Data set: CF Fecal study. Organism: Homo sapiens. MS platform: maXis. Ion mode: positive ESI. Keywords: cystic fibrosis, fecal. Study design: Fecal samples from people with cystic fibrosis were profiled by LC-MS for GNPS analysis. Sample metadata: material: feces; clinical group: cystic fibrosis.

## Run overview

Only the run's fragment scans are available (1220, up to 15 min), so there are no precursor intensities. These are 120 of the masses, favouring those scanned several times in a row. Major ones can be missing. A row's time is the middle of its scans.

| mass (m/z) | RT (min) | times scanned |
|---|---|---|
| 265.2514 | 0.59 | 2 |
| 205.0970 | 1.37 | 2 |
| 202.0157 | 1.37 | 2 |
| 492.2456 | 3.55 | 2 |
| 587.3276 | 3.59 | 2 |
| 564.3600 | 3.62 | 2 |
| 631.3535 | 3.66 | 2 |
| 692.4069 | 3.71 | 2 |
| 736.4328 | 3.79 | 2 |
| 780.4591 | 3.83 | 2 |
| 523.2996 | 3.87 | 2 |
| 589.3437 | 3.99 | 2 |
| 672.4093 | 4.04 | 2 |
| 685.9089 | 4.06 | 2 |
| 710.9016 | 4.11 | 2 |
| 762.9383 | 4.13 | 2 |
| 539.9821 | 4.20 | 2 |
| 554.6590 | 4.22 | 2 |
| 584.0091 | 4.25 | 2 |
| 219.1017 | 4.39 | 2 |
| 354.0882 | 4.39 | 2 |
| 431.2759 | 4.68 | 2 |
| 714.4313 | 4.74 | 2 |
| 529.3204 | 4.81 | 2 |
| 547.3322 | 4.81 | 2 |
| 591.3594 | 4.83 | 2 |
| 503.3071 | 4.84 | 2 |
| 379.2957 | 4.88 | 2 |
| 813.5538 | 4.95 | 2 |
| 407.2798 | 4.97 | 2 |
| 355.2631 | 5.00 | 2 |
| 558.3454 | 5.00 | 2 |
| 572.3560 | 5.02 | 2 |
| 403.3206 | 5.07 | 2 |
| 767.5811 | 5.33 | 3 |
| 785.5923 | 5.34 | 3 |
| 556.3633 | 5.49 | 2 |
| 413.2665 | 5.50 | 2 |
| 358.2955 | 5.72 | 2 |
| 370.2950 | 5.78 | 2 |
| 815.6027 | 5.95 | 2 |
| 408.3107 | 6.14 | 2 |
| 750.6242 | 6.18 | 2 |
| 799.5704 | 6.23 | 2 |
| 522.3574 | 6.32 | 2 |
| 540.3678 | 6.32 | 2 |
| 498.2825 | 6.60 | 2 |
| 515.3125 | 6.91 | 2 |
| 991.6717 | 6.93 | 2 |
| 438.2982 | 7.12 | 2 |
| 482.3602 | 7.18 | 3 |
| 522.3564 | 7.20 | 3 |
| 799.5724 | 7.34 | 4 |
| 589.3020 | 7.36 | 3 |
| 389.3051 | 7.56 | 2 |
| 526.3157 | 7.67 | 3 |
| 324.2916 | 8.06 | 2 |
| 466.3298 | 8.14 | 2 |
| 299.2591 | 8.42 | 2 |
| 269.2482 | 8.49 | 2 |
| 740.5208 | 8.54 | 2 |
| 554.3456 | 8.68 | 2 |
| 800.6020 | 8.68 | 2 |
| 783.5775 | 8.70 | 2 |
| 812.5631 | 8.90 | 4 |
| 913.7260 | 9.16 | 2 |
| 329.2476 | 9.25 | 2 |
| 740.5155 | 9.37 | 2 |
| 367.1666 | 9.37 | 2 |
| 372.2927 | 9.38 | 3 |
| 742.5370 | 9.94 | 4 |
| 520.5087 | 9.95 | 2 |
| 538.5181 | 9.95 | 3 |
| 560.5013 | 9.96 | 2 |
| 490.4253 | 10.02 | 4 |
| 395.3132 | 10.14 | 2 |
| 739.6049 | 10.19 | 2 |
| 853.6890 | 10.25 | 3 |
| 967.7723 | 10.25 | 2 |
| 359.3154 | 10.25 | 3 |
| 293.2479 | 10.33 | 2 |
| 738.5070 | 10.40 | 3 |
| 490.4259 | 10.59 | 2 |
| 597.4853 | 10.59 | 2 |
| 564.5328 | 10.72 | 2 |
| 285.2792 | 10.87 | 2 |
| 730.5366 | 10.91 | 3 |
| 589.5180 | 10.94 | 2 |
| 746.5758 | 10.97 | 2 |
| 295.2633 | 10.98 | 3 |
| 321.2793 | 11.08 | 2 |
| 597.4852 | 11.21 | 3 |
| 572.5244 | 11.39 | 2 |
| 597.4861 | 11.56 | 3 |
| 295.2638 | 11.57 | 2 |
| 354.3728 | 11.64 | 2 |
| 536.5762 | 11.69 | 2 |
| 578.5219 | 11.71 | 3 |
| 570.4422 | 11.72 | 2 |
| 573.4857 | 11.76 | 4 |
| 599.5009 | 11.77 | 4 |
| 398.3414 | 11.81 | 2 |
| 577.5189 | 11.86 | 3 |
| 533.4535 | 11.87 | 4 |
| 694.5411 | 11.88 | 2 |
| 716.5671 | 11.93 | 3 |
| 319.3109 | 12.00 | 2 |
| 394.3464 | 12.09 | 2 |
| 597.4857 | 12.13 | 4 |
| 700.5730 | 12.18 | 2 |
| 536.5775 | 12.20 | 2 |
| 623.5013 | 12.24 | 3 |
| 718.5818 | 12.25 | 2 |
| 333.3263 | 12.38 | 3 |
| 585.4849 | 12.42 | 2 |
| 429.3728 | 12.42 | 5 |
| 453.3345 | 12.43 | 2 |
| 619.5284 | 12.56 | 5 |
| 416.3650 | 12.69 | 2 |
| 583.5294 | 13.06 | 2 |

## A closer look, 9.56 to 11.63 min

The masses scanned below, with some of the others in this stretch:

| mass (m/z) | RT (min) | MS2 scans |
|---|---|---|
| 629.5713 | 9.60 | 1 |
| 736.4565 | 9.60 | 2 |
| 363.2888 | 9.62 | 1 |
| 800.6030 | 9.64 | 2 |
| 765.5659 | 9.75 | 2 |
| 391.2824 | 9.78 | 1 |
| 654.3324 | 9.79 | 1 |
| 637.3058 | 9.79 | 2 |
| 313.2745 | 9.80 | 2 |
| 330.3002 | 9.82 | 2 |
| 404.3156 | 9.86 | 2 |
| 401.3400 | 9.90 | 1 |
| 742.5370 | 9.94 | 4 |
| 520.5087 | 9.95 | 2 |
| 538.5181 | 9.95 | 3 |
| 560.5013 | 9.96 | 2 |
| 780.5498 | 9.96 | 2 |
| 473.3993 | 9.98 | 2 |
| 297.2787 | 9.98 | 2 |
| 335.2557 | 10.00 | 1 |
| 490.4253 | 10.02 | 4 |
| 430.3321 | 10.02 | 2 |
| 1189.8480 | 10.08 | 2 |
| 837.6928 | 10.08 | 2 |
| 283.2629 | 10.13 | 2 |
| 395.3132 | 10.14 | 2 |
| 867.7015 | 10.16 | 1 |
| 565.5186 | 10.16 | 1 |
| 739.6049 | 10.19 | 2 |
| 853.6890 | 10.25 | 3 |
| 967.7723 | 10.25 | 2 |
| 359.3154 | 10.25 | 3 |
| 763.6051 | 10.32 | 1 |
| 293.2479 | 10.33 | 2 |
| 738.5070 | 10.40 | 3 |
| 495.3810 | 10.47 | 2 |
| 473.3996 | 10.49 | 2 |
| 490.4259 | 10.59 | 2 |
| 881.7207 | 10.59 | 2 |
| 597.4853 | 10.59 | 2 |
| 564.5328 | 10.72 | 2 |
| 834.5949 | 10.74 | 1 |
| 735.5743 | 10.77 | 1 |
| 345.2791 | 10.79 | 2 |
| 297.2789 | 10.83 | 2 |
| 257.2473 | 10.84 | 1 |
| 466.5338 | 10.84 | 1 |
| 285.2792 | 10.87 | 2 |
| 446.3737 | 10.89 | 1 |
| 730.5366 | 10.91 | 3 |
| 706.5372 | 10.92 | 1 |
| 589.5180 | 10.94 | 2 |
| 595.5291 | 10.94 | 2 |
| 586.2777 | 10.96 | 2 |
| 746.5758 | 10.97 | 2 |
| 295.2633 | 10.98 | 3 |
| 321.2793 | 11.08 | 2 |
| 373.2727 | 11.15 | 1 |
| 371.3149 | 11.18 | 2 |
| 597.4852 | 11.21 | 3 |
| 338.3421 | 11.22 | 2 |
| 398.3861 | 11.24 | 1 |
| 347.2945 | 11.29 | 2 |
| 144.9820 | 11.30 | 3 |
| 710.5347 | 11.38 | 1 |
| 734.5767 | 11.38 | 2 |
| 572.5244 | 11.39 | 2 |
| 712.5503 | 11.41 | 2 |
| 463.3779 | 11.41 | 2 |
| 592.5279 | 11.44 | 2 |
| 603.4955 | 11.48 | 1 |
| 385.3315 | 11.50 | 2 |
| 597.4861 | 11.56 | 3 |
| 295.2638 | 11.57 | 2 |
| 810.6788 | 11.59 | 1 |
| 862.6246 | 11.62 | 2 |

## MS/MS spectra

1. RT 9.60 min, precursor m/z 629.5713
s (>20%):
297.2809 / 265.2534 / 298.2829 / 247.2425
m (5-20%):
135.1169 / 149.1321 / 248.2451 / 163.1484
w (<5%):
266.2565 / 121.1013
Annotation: Ion formula C38H77O6+; adduct and structure open.

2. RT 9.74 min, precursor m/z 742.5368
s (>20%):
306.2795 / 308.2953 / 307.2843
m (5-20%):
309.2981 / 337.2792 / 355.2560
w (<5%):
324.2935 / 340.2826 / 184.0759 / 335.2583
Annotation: Best ion formula, uncertain: C41H77NO8P+. Class: Glycerophospholipids.
Peak assignments:
- 340.2826 = C20H38NO3+
- 308.2953 = C20H38NO+
- 306.2795 = C20H36NO+

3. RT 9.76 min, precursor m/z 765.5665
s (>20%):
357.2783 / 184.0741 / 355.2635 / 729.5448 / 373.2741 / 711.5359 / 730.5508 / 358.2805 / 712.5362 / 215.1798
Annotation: Neutral losses: 2 H2O to 729.5448, 3 H2O to 711.5359. No formula scored well. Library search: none. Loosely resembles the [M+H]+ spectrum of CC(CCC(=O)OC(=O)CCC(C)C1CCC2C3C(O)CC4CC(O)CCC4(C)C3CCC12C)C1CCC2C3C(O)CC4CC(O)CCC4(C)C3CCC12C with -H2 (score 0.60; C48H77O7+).

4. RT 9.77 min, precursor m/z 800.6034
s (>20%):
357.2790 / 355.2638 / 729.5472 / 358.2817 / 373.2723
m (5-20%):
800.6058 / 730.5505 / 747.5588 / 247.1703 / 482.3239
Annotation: Tentatively CC(CCC(=O)O)C1CCC2C3C(O)CC4CC(OC(=O)CCC(C)C5CCC6C7C(O)CC8CC(O)CCC8(C)C7CC(O)C56C)CCC4(C)C3CCC12C or a related isomer (C48H78O8, [M+NH4]+). Class: Steroids and steroid derivatives.
Peak assignments:
- 800.6058 = C48H82NO8+ precursor
- 747.5588 = C48H75O6+ (2 H2O + NH3 lost)
- 729.5472 = C48H73O5+
- 373.2723 = C24H37O3+
- 357.2790 = C24H37O2+
- 355.2638 = C24H35O2+
- 247.1703 = C16H23O2+
Ranked candidates for C48H78O8 [M+NH4]+:
- 0.19 CC(CCC(=O)O)C1CCC2C3C(O)CC4CC(OC(=O)CCC(C)C5CCC6C7C(O)CC8CC(O)CCC8(C)C7CC(O)C56C)CCC4(C)C3CCC12C
- 0.14 CC(CCC(=O)OC1CCC2(C)C(C1)CC(O)C1C2CC(O)C2(C)C(C(C)CCC(=O)O)CCC12)C1CCC2C3C(O)CC4CC(O)CCC4(C)C3CCC12C
- 0.13 CC(CCC(=O)OC1CCC2(C)C(C1)CC(O)C1C2CC(O)C2(C)C(C(C)CCC(=O)O)CCC12)C1CCC2C3CCC4CC(O)CCC4(C)C3CC(O)C12C
- 0.03 CC(CCC(=O)O)C1CCC2C3CC(OOC4CC5C6CCC(C(C)CCC(=O)O)C6(C)CCC5C5(C)CCC(O)CC45)C4CC(O)CCC4(C)C3CCC12C
- 0.51 not listed

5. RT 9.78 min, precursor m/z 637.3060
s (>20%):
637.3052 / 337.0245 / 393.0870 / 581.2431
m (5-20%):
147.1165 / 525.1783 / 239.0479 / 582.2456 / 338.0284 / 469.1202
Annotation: Best ion formula, uncertain: C33H51O8P2+.
Peak assignments:
- 637.3052 = C33H51O8P2+ precursor
- 581.2431 = C29H43O8P2+ (C4H8 lost)
- 525.1783 = C25H35O8P2+ (C8H16 lost)
- 469.1202 = C21H27O8P2+ (C12H24 lost)
- 393.0870 = C15H23O8P2+
- 147.1165 = C11H15+
Ranked candidates for C33H50O8P2 [M+H]+:
- 0.47 CC(C)(C)c1ccc(OP2(=O)OCC3(CO2)COP(=O)(Oc2ccc(C(C)(C)C)cc2C(C)(C)C)OC3)c(C(C)(C)C)c1
- 0.53 not listed

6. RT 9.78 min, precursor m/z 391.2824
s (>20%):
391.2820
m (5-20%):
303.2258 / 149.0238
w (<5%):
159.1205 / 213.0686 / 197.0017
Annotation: Best ion formula, uncertain: C22H40NaO4+. This scan alone may not settle the call.

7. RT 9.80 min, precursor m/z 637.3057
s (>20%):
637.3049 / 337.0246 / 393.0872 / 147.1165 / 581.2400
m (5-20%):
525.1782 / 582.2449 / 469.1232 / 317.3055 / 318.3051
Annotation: Ion C33H51O8P2+, likely [M+H]+ of C33H50O8P2; structure open.
Peak assignments:
- 637.3049 = C33H51O8P2+ precursor
- 581.2400 = C29H43O8P2+ (C4H8 lost)
- 525.1782 = C25H35O8P2+ (C8H16 lost)
- 393.0872 = C15H23O8P2+
- 317.3055 = C19H41O3+
- 147.1165 = C11H15+
Ranked candidates for C33H50O8P2 [M+H]+:
- 0.48 CC(C)(C)c1ccc(OP2(=O)OCC3(CO2)COP(=O)(Oc2ccc(C(C)(C)C)cc2C(C)(C)C)OC3)c(C(C)(C)C)c1
- 0.52 not listed

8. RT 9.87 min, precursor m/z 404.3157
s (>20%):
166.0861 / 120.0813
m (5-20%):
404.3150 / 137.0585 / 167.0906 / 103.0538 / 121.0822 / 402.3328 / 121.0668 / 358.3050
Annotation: Best ion formula, uncertain: C25H42NO3+. This scan alone may not settle the call.
Peak assignments:
- 404.3150 = C25H42NO3+ precursor
- 166.0861 = C9H12NO2+
- 120.0813 = C8H10N+
- 103.0538 = C8H7+

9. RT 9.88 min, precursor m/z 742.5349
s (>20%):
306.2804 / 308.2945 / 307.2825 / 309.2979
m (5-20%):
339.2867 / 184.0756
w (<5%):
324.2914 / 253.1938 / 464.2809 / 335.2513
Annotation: Best ion formula, uncertain: C41H77NO8P+.
Peak assignments:
- 324.2914 = C20H38NO2+
- 308.2945 = C20H38NO+
- 306.2804 = C20H36NO+
- 184.0756 = C12H10NO+

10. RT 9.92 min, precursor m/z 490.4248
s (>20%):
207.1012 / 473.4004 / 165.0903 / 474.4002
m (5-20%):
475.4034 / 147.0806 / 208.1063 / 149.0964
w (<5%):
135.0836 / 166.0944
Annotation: [M+NH4]+ of C31H52O3; probably alpha-TOCHOPHERYL ACETATE, CC(=O)Oc1c(C)c(C)c2c(c1C)CCC(C)(CCCC(C)CCCC(C)CCCC(C)C)O2 or a near isomer. Class: Prenol lipids.
Peak assignments:
- 473.4004 = C31H53O3+ (NH3 lost)
- 207.1012 = C12H15O3+
- 165.0903 = C10H13O2+
- 149.0964 = C10H13O+
- 147.0806 = C10H11O+

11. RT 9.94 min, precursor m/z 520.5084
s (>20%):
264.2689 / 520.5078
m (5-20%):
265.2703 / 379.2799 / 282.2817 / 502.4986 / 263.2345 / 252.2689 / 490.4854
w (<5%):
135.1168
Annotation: Ion formula C34H66NO2+; adduct and structure open. Class: Sphingolipids.
Peak assignments:
- 520.5078 = C34H66NO2+ precursor
- 502.4986 = C34H64NO+ (H2O lost)
- 264.2689 = C18H34N+
- 252.2689 = C17H34N+
- 135.1168 = C10H15+

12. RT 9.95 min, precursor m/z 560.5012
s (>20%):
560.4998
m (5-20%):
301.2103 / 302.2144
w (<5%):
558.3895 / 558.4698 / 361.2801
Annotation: Ion formula C34H67NNaO3+; adduct and structure open. This ion alone may not settle the call.

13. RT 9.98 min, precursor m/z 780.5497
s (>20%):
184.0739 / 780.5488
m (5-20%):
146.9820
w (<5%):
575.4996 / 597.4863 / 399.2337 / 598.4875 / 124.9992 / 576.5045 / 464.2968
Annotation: Best ion formula, uncertain: C42H80NNaO8P+. Class: Glycerophospholipids.
Peak assignments:
- 780.5488 = C42H80NNaO8P+ precursor
- 146.9820 = C2H5NaO4P+

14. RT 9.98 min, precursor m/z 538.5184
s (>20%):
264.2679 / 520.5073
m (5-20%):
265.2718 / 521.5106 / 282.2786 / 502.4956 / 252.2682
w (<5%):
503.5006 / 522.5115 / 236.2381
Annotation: Level 3: Cer 18:1;O2/16:0 | C34H67NO3 | [M+H]+.
Peak assignments:
- 520.5073 = C34H66NO2+ (H2O lost)
- 502.4956 = C34H64NO+ (2 H2O lost)
- 282.2786 = C18H36NO+
- 264.2679 = C18H34N+
- 252.2682 = C17H34N+

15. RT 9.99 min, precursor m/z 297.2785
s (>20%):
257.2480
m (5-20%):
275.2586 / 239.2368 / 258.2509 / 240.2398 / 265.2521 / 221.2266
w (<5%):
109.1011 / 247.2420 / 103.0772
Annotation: Tentatively the lipid FA 18:1 methyl ester (C19H36O2, [M+H]+).
Peak assignments:
- 265.2521 = C18H33O+ (CH4O lost)
- 257.2480 = C16H33O2+ (C3H4 lost)
- 247.2420 = C18H31+
- 239.2368 = C16H31O+ (C3H6O lost)
- 221.2266 = C16H29+ (C3H8O2 lost)
- 109.1011 = C8H13+ (C11H24O2 lost)

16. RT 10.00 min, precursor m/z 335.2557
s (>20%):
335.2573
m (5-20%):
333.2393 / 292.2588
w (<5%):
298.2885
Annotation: Best ion formula, uncertain: C19H36NaO3+. This ion alone may not settle the call.

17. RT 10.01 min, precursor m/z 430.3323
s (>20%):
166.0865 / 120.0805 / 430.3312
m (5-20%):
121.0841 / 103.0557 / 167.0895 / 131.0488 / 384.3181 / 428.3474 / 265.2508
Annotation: Tentatively the lipid FA 18:1 amide of phenylalanine (C27H43NO3, [M+H]+).
Peak assignments:
- 430.3312 = C27H44NO3+ precursor
- 265.2508 = C18H33O+ (C9H11NO2 lost)
- 166.0865 = C9H12NO2+
- 131.0488 = C9H7O+
- 120.0805 = C8H10N+

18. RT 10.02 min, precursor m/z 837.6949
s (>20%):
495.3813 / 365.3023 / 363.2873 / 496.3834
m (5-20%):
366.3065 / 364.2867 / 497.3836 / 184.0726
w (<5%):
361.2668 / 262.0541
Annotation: Best ion formula, uncertain: C54H93O6+. This ion alone may not settle the call.

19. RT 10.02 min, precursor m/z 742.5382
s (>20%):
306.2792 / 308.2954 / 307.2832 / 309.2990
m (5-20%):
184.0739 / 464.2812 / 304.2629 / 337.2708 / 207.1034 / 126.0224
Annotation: Best ion formula, uncertain: C41H77NO8P+.
Peak assignments:
- 308.2954 = C20H38NO+
- 306.2792 = C20H36NO+
- 304.2629 = C20H34NO+
- 184.0739 = C5H15NO4P+

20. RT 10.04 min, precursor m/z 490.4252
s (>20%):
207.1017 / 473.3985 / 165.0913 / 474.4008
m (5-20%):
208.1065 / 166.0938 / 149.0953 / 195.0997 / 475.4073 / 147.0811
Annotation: [M+NH4]+ of C31H52O3; probably alpha-TOCHOPHERYL ACETATE, CC(=O)Oc1c(C)c(C)c2c(c1C)CCC(C)(CCCC(C)CCCC(C)CCCC(C)C)O2 or a near isomer. Class: Prenol lipids.
Peak assignments:
- 473.3985 = C31H53O3+ (NH3 lost)
- 207.1017 = C12H15O3+
- 165.0913 = C10H13O2+
- 149.0953 = C10H13O+
- 147.0811 = C10H11O+

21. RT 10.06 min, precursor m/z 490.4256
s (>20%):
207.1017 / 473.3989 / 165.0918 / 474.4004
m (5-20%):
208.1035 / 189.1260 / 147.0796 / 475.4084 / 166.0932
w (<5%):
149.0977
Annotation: [M+NH4]+ of C31H52O3; probably alpha-TOCHOPHERYL ACETATE, CC(=O)Oc1c(C)c(C)c2c(c1C)CCC(C)(CCCC(C)CCCC(C)CCCC(C)C)O2 or a near isomer.
Peak assignments:
- 473.3989 = C31H53O3+ (NH3 lost)
- 207.1017 = C12H15O3+
- 165.0918 = C10H13O2+
- 147.0796 = C10H11O+

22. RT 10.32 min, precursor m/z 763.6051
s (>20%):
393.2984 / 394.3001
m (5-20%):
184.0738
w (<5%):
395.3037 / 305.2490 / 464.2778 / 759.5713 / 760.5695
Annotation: Ion formula C44H84NaO8+; adduct and structure open. Class: Fatty Acyls.

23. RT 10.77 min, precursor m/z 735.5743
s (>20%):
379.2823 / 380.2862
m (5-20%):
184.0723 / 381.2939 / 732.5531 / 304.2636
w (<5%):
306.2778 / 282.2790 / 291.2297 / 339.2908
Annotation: Ion formula C42H80NaO8+; adduct and structure open. Class: Glycerolipids.

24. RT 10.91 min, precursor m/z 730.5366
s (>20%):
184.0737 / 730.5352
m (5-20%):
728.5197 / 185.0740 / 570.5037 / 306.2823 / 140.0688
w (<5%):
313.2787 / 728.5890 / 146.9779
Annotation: Ion C40H77NO8P+, likely [M+H]+ of C40H76NO8P; structure open. Class: Glycerophospholipids.
Peak assignments:
- 730.5352 = C40H77NO8P+ precursor
- 570.5037 = C34H69NO3P+ (C6H8O5 lost)
- 184.0737 = C5H15NO4P+

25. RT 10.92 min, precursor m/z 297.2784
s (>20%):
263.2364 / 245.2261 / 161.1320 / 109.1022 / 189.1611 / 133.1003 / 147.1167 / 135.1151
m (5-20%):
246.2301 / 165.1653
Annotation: Tentatively the lipid FA 18:1 methyl ester (C19H36O2, [M+H]+). This scan alone may not settle the call.
Peak assignments:
- 263.2364 = C18H31O+
- 245.2261 = C18H29+
- 161.1320 = C12H17+
- 147.1167 = C11H15+
- 133.1003 = C10H13+
- 109.1022 = C8H13+ (C11H24O2 lost)

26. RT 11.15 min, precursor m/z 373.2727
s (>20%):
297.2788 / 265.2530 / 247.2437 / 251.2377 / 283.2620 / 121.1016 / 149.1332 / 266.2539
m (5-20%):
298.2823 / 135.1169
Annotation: Best ion formula, uncertain: C24H37O3+. This spectrum alone may not be enough to confirm it.

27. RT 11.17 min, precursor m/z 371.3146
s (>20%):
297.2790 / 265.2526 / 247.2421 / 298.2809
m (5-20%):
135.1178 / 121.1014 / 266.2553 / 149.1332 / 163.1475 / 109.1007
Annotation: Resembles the [M+H]+ spectrum of Methyl 12-hydroxyoctadecanoate (CCCCCCC(O)CCCCCCCCCCC(=O)OC, m/z 315.2894); the precursor differs by +C3H4O. (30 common, 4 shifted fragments) Ion C22H43O4+, neutral C22H42O4. The link is tentative.
Peak assignments:
- 297.2790 = C19H37O2+ (C3H6O2 lost)
- 265.2526 = C18H33O+ (C4H10O3 lost)
- 163.1475 = C12H19+
- 149.1332 = C11H17+
- 135.1178 = C10H15+
- 121.1014 = C9H13+
- 109.1007 = C8H13+

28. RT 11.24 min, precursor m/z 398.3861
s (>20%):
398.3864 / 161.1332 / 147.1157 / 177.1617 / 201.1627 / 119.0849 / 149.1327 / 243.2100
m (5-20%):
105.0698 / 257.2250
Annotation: Best ion formula, uncertain: C29H49+. The selected precursor is its M+1 isotope peak.

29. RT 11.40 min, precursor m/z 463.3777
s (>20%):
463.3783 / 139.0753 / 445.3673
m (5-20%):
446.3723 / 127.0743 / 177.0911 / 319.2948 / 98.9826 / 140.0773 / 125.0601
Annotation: Best ion formula, uncertain: C29H51O4+.
Peak assignments:
- 463.3783 = C29H51O4+ precursor
- 445.3673 = C29H49O3+ (H2O lost)
- 177.0911 = C11H13O2+
- 139.0753 = C8H11O2+
- 127.0743 = C7H11O2+
- 125.0601 = C7H9O2+

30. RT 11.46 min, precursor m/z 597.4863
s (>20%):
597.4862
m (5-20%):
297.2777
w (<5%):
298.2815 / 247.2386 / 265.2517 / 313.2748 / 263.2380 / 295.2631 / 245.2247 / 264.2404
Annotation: No formula scored well. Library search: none.

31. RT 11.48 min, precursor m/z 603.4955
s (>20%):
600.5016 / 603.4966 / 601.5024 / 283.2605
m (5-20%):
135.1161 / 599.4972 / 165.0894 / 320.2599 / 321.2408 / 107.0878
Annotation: Best ion formula, uncertain: C36H68NaO5+. This ion alone may not settle the call. Much of the strong signal is not assigned to this ion.

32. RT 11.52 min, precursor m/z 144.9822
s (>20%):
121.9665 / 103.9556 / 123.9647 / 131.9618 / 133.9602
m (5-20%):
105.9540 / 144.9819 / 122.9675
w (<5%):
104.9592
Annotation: Reads as inorganic or metal-containing ion.

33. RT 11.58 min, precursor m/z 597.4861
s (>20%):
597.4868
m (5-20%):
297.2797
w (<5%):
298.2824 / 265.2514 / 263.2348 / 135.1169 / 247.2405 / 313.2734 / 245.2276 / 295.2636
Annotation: Fragments with one fitting formula: 135.1169 C10H15+. No formula scored well. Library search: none.

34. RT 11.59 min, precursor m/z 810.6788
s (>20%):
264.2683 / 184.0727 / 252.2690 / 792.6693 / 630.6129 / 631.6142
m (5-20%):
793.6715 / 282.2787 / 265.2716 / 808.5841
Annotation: HexCer 18:1;O2/24:1, C48H91NO8, [M+H]+; hexosylceramide by its class-specific fragments. Double-bond positions are not determined.
Peak assignments:
- 792.6693 = C48H90NO7+ (H2O lost)
- 631.6142 = C46H79+
- 630.6129 = C46H78+•
- 282.2787 = C18H36NO+
- 264.2683 = C18H34N+
- 252.2690 = C17H34N+

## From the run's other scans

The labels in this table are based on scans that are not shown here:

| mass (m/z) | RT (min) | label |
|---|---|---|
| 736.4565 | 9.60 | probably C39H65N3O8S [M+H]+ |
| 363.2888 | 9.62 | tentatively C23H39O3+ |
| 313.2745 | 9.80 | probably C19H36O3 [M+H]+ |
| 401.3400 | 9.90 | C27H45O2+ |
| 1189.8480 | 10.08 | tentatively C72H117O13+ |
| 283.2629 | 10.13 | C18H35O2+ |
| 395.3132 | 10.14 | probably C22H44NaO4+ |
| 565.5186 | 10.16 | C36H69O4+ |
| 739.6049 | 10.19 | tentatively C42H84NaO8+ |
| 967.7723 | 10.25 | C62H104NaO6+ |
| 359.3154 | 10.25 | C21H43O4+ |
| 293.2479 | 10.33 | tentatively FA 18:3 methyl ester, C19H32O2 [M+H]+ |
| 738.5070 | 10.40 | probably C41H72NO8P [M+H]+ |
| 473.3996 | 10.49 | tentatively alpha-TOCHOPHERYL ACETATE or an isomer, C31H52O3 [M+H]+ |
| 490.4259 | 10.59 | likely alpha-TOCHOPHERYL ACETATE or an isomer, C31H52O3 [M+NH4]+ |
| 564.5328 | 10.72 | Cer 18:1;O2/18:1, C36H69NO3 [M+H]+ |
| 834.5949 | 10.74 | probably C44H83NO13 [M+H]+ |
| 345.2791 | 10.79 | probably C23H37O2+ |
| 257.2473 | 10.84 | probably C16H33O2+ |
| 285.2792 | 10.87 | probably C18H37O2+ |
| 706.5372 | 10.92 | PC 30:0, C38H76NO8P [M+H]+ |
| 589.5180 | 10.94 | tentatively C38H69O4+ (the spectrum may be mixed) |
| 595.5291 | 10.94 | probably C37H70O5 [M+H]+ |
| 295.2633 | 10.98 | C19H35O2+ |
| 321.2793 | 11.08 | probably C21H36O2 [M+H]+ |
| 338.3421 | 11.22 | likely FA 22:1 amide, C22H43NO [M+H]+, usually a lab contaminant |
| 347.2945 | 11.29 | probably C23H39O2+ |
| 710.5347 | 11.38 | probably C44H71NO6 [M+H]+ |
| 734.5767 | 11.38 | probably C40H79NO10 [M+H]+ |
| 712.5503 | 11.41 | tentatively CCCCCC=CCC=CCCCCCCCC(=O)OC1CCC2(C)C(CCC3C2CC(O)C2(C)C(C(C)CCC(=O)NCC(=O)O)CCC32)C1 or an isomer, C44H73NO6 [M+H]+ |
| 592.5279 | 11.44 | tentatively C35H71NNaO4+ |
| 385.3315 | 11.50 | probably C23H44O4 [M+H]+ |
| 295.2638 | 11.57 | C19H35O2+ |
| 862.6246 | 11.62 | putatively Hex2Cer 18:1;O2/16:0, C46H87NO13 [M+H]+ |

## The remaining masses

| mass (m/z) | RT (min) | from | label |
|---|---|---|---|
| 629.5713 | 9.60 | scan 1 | probably C38H77O6+ |
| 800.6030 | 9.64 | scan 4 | tentatively CC(CCC(=O)O)C1CCC2C3C(O)CC4CC(OC(=O)CCC(C)C5CCC6C7C(O)CC8CC(O)CCC8(C)C7CC(O)C56C)CCC4(C)C3CCC12C or an isomer, C48H78O8 [M+NH4]+ |
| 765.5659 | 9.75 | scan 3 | unassigned |
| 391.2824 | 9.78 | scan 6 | tentatively C22H40NaO4+ |
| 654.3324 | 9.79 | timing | probably [M+NH4]+ of the molecule that gives 637.3058 (C33H50O8P2) |
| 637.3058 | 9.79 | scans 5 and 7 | probably C33H50O8P2 [M+H]+ |
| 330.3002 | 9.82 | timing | probably [M+NH4]+ of the molecule that gives 313.2745 (C19H36O3) |
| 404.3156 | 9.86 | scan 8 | tentatively C25H42NO3+ |
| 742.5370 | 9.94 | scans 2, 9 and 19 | tentatively C41H77NO8P+ |
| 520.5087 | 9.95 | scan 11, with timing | probably [M+H-H2O]+ of the molecule that gives 538.5181 (Cer 18:1;O2/16:0) |
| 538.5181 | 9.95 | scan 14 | Cer 18:1;O2/16:0, C34H67NO3 [M+H]+ |
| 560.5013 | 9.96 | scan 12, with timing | probably [M+Na]+ of the molecule that gives 538.5181 (Cer 18:1;O2/16:0) |
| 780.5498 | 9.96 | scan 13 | tentatively C42H80NNaO8P+ |
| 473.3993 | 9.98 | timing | probably [M+H]+ of the molecule that gives 490.4253 (likely alpha-TOCHOPHERYL ACETATE or an isomer) |
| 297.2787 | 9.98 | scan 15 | tentatively FA 18:1 methyl ester, C19H36O2 [M+H]+ |
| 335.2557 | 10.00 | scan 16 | tentatively C19H36NaO3+ |
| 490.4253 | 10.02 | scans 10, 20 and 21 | likely alpha-TOCHOPHERYL ACETATE or an isomer, C31H52O3 [M+NH4]+ |
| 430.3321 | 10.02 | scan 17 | tentatively FA 18:1 amide of phenylalanine, C27H43NO3 [M+H]+ |
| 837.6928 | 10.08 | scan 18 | tentatively C54H93O6+ |
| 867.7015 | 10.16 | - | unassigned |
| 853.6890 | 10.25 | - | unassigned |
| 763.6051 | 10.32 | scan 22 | C44H84NaO8+ |
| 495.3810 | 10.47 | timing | probably [M+Na]+ of the molecule that gives 473.3996 (tentatively alpha-TOCHOPHERYL ACETATE or an isomer) |
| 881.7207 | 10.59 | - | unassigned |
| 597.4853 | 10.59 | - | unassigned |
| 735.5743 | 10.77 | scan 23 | C42H80NaO8+ |
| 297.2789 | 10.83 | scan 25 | tentatively FA 18:1 methyl ester, C19H36O2 [M+H]+ |
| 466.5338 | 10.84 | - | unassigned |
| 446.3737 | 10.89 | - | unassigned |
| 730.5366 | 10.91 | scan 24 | probably C40H76NO8P [M+H]+ |
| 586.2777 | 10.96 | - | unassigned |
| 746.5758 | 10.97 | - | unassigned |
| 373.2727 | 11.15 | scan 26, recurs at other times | tentatively C24H37O3+ (perhaps background, or a peak's tail) |
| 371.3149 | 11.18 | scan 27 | probably C22H42O4 [M+H]+ |
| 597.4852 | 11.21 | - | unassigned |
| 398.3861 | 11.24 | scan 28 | perhaps an isotope peak of C29H49+ |
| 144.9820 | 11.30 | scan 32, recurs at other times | probably an inorganic or metal-containing ion (perhaps background, or a peak's tail) |
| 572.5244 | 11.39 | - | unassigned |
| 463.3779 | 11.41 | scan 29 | tentatively C29H51O4+ |
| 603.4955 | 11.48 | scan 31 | tentatively C36H68NaO5+ (the spectrum may be mixed) |
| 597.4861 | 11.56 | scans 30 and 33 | unassigned |
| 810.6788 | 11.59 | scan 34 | HexCer 18:1;O2/24:1, C48H91NO8 [M+H]+ |

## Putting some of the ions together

- At 9.79 min, 2 masses probably come from one molecule, C33H50O8P2: 637.3058 [M+H]+ and 654.3324 [M+NH4]+.
- At 9.80 min, 2 masses probably come from one molecule, C19H36O3: 313.2745 [M+H]+ and 330.3002 [M+NH4]+.
- At 9.95 min, 3 masses probably come from one molecule, Cer 18:1;O2/16:0 (C34H67NO3): 538.5181 [M+H]+, 560.5013 [M+Na]+ and 520.5087 [M+H-H2O]+.
- At 10.02 min, 2 masses probably come from one molecule, likely alpha-TOCHOPHERYL ACETATE or an isomer (C31H52O3): 490.4253 [M+NH4]+ and 473.3993 [M+H]+.
- At 10.49 min, 2 masses probably come from one molecule, tentatively alpha-TOCHOPHERYL ACETATE or an isomer (C31H52O3): 473.3996 [M+H]+ and 495.3810 [M+Na]+.